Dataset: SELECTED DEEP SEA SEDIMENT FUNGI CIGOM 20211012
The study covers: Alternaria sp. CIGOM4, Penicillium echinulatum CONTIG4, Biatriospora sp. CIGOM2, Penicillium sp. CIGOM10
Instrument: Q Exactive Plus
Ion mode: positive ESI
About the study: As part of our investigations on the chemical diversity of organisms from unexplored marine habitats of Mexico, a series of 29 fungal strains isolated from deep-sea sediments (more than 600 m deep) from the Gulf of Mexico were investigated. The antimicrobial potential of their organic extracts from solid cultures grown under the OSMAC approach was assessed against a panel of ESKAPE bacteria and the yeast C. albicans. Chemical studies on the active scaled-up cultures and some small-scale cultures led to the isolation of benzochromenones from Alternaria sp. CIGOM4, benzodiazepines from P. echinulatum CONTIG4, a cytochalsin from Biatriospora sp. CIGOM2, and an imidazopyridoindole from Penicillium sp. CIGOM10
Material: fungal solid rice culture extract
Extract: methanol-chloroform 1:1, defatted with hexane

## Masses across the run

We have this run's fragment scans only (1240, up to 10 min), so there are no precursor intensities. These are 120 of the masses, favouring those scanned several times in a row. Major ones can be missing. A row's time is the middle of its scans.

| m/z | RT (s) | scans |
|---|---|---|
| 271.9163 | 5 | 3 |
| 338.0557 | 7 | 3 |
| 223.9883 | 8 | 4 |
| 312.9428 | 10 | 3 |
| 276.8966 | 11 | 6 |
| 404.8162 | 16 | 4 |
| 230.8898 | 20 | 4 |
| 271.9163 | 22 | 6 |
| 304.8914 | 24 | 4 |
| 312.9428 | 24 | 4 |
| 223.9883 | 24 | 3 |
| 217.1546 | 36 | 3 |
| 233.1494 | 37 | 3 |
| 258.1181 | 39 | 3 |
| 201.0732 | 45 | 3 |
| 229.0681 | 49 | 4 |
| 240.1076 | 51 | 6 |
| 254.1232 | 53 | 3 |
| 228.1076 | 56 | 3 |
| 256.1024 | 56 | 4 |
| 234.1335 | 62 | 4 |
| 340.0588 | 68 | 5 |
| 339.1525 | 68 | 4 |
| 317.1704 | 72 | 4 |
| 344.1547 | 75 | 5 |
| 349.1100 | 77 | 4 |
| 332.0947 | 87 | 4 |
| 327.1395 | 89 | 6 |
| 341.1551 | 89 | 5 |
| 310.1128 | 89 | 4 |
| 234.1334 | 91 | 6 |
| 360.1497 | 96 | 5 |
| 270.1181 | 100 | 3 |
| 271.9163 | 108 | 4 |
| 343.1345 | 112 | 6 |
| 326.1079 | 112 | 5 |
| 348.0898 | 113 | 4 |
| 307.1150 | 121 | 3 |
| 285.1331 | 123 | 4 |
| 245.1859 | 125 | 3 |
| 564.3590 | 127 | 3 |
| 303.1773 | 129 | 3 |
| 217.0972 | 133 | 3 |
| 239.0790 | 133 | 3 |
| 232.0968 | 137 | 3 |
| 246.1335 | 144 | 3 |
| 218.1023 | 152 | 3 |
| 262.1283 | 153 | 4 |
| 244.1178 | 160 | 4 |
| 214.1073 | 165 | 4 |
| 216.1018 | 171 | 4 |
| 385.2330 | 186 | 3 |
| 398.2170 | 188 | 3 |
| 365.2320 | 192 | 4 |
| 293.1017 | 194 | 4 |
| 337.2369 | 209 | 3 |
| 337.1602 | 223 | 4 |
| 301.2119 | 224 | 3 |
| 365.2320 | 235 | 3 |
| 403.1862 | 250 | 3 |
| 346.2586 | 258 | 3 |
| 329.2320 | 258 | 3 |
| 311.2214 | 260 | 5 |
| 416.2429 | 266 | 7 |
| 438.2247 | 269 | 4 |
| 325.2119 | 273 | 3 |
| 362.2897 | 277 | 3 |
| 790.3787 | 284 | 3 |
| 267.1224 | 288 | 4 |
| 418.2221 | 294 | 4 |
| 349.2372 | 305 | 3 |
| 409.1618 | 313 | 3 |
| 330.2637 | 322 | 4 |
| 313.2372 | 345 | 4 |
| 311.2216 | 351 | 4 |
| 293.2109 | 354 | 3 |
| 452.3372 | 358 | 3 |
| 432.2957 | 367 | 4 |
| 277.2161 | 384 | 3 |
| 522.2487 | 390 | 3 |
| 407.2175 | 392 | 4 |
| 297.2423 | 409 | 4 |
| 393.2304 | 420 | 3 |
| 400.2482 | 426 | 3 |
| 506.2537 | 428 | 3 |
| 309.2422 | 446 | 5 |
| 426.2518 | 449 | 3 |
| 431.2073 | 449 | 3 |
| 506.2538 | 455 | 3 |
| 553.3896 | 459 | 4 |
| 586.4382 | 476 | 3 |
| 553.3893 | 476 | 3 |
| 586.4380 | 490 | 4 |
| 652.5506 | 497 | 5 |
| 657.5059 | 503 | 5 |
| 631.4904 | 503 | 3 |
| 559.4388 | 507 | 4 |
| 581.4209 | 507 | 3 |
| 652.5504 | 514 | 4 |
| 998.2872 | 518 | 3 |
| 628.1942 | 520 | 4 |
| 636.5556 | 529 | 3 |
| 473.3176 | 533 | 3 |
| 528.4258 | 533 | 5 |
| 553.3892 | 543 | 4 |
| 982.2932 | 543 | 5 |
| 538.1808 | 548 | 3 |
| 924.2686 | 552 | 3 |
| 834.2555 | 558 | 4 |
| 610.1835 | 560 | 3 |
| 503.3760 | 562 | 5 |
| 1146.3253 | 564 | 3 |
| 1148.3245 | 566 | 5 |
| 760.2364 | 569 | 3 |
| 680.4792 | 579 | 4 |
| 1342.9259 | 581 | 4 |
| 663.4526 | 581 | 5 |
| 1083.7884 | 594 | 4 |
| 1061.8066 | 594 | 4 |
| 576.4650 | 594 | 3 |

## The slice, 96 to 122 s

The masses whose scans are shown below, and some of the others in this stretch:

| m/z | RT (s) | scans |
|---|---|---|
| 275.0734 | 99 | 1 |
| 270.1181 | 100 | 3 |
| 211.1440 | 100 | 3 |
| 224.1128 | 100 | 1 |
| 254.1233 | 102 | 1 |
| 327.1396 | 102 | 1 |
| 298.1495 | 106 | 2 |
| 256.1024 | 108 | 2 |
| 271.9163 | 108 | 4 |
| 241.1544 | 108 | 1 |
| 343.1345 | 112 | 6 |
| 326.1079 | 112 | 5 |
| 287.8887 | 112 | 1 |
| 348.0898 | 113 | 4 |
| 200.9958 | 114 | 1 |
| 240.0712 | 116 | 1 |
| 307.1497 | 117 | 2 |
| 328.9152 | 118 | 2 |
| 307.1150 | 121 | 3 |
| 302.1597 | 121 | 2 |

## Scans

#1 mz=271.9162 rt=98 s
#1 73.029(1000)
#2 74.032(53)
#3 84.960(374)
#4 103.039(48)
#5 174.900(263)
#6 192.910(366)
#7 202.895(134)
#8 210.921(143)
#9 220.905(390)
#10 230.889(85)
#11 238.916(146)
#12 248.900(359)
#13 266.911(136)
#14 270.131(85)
Likely inorganic or metal-containing ion.

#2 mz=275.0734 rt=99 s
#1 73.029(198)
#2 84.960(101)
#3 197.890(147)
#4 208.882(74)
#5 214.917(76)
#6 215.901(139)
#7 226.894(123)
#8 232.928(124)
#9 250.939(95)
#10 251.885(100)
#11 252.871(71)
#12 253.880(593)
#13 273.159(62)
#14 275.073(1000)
Unknown.

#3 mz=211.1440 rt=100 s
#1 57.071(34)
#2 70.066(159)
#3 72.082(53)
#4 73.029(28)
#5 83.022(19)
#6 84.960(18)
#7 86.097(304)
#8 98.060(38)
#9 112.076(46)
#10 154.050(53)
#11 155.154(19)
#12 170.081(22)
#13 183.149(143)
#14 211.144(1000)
Composition C11H19N2O2+; not identified further. Class: Carboxylic acids and derivatives.
Assigned peaks: 57.071: C4H9+ (C7H10N2O2 lost); 70.066: C4H8N+ (C7H11NO2 lost); 72.082: C4H10N+ (C7H9NO2 lost); 73.029: C3H5O2+ (C8H14N2 lost); 86.097: C5H12N+ (C6H7NO2 lost); 98.060: C5H8NO+ (C6H11NO lost); 112.076: C6H10NO+ (C5H9NO lost); 155.154: C9H19N2+ (C2O2 lost); 183.149: C10H19N2O+ (CO lost); 211.144: precursor

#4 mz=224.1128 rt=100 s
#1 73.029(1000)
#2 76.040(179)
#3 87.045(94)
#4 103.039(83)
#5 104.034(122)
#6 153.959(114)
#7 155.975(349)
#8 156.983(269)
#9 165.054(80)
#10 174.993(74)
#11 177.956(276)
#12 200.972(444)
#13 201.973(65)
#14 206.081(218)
Likely formula C8H14O6 ([M+NH4]+, ion C8H18NO6+).

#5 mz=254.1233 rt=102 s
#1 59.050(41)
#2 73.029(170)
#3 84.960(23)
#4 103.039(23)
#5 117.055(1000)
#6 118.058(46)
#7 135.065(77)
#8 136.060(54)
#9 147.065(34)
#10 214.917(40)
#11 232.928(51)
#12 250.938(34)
Likely formula C9H16O7 ([M+NH4]+, ion C9H20NO7+).
Assigned peaks: 59.050: C3H7O+ (C6H13NO6 lost); 73.029: C3H5O2+ (C6H15NO5 lost); 117.055: C5H9O3+ (C4H11NO4 lost); 135.065: C5H11O4+ (C4H9NO3 lost)

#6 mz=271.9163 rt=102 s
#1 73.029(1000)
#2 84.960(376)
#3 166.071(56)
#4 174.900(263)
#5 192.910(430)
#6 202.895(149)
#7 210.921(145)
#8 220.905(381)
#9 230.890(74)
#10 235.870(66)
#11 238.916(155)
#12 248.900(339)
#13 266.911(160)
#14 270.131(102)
Likely inorganic or metal-containing ion.

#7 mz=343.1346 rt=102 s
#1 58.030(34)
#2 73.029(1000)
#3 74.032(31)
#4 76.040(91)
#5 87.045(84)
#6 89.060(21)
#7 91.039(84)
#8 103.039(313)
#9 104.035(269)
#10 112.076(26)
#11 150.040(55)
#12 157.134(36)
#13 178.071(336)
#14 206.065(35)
Low-mass fragments fit 104.035 C3H6NO3+, 103.039 C4H7O3+, 91.039 C3H7O3+, 87.045 C4H7O2+, 76.040 C2H6NO2+.

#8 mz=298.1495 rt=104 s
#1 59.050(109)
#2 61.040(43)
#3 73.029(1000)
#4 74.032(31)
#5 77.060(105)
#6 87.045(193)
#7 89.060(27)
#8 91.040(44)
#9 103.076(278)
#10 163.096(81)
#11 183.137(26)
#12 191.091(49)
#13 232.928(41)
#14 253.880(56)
Likely formula C11H20O8 ([M+NH4]+, ion C11H24NO8+).
Assigned peaks: 59.050: C3H7O+; 73.029: C3H5O2+; 77.060: C3H9O2+; 87.045: C4H7O2+; 91.040: C3H7O3+; 103.076: C5H11O2+ (C6H13NO6 lost); 163.096: C7H15O4+ (C4H9NO4 lost); 191.091: C8H15O5+ (C3H9NO3 lost)

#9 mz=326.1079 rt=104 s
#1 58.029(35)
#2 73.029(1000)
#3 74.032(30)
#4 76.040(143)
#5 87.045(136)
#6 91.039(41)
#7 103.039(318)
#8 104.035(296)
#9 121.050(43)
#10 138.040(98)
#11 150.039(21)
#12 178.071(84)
Low-mass fragments fit 104.035 C3H6NO3+, 103.039 C4H7O3+, 87.045 C4H7O2+, 76.040 C2H6NO2+.

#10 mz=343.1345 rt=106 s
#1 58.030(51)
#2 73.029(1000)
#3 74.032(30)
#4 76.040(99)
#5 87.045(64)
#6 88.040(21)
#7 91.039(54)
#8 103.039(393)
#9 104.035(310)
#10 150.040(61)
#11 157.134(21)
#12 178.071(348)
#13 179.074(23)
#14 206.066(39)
Low-mass fragments fit 104.035 C3H6NO3+, 103.039 C4H7O3+, 91.039 C3H7O3+, 87.045 C4H7O2+.

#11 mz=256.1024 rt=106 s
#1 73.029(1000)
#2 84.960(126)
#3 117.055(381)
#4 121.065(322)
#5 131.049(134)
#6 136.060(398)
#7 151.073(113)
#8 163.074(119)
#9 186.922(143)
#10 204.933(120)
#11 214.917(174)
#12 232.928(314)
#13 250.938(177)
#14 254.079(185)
Low-mass fragments fit 117.055 C5H9O3+.

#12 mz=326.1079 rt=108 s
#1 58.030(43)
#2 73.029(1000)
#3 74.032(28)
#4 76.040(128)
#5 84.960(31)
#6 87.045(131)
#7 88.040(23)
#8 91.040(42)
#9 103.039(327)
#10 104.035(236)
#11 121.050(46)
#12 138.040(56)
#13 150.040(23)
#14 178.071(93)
Low-mass fragments fit 104.035 C3H6NO3+, 103.039 C4H7O3+, 87.045 C4H7O2+, 76.040 C2H6NO2+.

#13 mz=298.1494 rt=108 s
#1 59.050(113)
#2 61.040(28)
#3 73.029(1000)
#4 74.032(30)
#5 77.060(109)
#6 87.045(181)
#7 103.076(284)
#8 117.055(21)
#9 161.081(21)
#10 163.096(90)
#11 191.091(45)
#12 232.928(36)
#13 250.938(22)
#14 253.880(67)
Likely formula C11H20O8 ([M+NH4]+, ion C11H24NO8+).
Assigned peaks: 59.050: C3H7O+; 73.029: C3H5O2+; 77.060: C3H9O2+; 87.045: C4H7O2+; 103.076: C5H11O2+ (C6H13NO6 lost); 163.096: C7H15O4+ (C4H9NO4 lost); 191.091: C8H15O5+ (C3H9NO3 lost)

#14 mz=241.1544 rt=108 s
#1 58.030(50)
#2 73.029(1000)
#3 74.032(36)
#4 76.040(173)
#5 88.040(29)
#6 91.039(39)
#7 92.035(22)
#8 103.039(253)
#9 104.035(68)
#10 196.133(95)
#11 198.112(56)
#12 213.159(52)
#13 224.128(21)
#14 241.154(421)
Composition C12H21N2O3+; not identified further.
Assigned peaks: 58.030: C2H4NO+ (C10H17NO2 lost); 73.029: C3H5O2+ (C9H16N2O lost); 76.040: C2H6NO2+ (C10H15NO lost); 103.039: C4H7O3+ (C8H14N2 lost); 104.035: C3H6NO3+ (C9H15N lost); 196.133: C11H18NO2+ (CH3NO lost); 198.112: C10H16NO3+ (C2H5N lost); 213.159: C11H21N2O2+ (CO lost); 241.154: precursor

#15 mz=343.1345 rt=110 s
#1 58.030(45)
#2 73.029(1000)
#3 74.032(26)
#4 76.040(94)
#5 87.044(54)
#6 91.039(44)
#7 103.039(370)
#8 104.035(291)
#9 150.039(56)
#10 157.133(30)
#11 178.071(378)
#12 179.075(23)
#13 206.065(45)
Low-mass fragments fit 104.035 C3H6NO3+, 103.039 C4H7O3+, 87.044 C4H7O2+, 76.040 C2H6NO2+.

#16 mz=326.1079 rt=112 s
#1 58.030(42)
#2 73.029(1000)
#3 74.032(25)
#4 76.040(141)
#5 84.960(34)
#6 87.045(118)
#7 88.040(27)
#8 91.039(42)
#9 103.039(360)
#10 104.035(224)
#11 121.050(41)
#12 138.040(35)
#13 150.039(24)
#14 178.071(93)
Low-mass fragments fit 104.035 C3H6NO3+, 103.039 C4H7O3+, 87.045 C4H7O2+.

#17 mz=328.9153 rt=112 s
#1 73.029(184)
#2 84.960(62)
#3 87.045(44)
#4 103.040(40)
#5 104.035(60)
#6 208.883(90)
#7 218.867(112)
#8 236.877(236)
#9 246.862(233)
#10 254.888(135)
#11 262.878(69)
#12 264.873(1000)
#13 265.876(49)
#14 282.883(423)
Likely inorganic or metal-containing ion.

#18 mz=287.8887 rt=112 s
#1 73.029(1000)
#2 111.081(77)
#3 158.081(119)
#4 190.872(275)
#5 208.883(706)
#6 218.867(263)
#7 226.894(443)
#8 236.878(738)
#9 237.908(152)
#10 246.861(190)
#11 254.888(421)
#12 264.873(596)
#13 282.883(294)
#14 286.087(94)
Likely inorganic or metal-containing ion.

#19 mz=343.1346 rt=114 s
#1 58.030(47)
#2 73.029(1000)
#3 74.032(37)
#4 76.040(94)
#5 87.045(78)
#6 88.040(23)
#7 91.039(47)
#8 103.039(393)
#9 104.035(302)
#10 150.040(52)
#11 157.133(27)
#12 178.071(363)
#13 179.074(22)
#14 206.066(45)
Low-mass fragments fit 104.035 C3H6NO3+, 103.039 C4H7O3+, 87.045 C4H7O2+.

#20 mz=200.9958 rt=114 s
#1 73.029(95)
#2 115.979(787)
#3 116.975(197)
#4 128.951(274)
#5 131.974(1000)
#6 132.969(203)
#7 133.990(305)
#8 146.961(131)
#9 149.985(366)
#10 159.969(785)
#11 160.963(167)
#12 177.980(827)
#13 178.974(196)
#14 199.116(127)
Likely inorganic or metal-containing ion.

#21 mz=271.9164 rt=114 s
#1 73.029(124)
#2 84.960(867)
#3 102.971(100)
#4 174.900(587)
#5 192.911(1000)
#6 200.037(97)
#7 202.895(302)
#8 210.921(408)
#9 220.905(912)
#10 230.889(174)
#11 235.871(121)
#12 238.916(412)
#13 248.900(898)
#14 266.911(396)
Likely inorganic or metal-containing ion.

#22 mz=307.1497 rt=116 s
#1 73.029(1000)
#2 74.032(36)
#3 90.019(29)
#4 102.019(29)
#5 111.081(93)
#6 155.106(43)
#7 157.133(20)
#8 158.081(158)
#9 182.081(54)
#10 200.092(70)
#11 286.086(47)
Tentative composition C12H23N2O7+. This ion alone may not settle the call.
Assigned peaks: 73.029: C3H5O2+; 111.081: C7H11O+ (C5H12N2O6 lost); 155.106: C9H15O2+ (C3H8N2O5 lost); 158.081: C7H12NO3+ (C5H11NO4 lost); 182.081: C9H12NO3+; 200.092: C9H14NO4+ (C3H9NO3 lost)

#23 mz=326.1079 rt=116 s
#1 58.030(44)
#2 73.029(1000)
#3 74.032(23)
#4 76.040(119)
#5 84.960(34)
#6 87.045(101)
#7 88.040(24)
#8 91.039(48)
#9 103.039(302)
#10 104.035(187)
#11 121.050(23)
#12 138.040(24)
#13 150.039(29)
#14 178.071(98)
Low-mass fragments fit 104.035 C3H6NO3+, 103.039 C4H7O3+, 87.045 C4H7O2+.

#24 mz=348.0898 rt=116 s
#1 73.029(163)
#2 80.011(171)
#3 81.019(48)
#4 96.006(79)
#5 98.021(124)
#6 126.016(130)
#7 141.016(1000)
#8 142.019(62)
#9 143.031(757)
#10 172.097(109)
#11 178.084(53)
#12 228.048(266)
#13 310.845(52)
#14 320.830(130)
Candidate ion formulas, none certain: C11H19NNaO10+ 0.46.

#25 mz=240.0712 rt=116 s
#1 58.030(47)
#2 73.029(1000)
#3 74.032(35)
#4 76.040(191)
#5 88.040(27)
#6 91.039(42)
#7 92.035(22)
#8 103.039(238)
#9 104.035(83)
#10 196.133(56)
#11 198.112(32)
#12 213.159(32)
Low-mass fragments fit 104.035 C3H6NO3+, 103.039 C4H7O3+, 76.040 C2H6NO2+.

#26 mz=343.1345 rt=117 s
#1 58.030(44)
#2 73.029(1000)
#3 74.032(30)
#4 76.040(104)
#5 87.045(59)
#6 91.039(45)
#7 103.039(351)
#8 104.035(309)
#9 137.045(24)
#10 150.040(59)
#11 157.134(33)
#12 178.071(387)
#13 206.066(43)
Low-mass fragments fit 104.035 C3H6NO3+, 103.039 C4H7O3+, 87.045 C4H7O2+, 76.040 C2H6NO2+.

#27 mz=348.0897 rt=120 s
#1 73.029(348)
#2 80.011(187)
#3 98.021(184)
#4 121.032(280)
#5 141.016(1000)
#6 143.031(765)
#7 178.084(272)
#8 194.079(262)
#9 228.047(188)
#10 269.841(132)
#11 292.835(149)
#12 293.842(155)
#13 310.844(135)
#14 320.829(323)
Not annotated.

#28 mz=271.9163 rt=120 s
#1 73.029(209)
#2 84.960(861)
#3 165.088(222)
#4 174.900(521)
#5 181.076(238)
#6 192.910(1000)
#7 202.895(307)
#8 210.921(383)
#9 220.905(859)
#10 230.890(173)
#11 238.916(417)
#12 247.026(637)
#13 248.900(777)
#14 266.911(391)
Likely inorganic or metal-containing ion.

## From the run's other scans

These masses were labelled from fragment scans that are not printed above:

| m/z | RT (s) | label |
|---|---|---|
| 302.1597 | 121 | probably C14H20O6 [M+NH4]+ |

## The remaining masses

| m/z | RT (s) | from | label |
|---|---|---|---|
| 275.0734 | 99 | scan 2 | unassigned |
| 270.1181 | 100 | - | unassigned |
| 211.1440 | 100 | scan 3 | C11H19N2O2+ |
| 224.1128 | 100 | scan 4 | probably C8H14O6 [M+NH4]+ |
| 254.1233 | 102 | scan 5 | probably C9H16O7 [M+NH4]+ |
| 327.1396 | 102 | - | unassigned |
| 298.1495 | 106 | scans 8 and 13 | probably C11H20O8 [M+NH4]+ |
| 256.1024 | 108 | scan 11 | unassigned |
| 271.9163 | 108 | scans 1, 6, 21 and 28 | probably an inorganic or metal-containing ion |
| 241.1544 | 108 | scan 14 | C12H21N2O3+ |
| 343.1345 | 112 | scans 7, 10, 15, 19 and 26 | unassigned |
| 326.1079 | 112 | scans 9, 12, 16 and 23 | unassigned |
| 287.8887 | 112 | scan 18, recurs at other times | probably an inorganic or metal-containing ion (perhaps background, or a peak's tail) |
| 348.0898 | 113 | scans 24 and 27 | unassigned |
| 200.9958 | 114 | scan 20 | probably an inorganic or metal-containing ion |
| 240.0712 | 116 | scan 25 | unassigned |
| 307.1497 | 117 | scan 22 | tentatively C12H23N2O7+ |
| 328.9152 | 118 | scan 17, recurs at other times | probably an inorganic or metal-containing ion (perhaps background, or a peak's tail) |
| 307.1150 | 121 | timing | probably [M+Na]+ of the molecule that gives 302.1597 (C14H20O6) |

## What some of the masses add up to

- At 121 s, 2 masses probably come from one molecule, C14H20O6: 302.1597 [M+NH4]+ and 307.1150 [M+Na]+.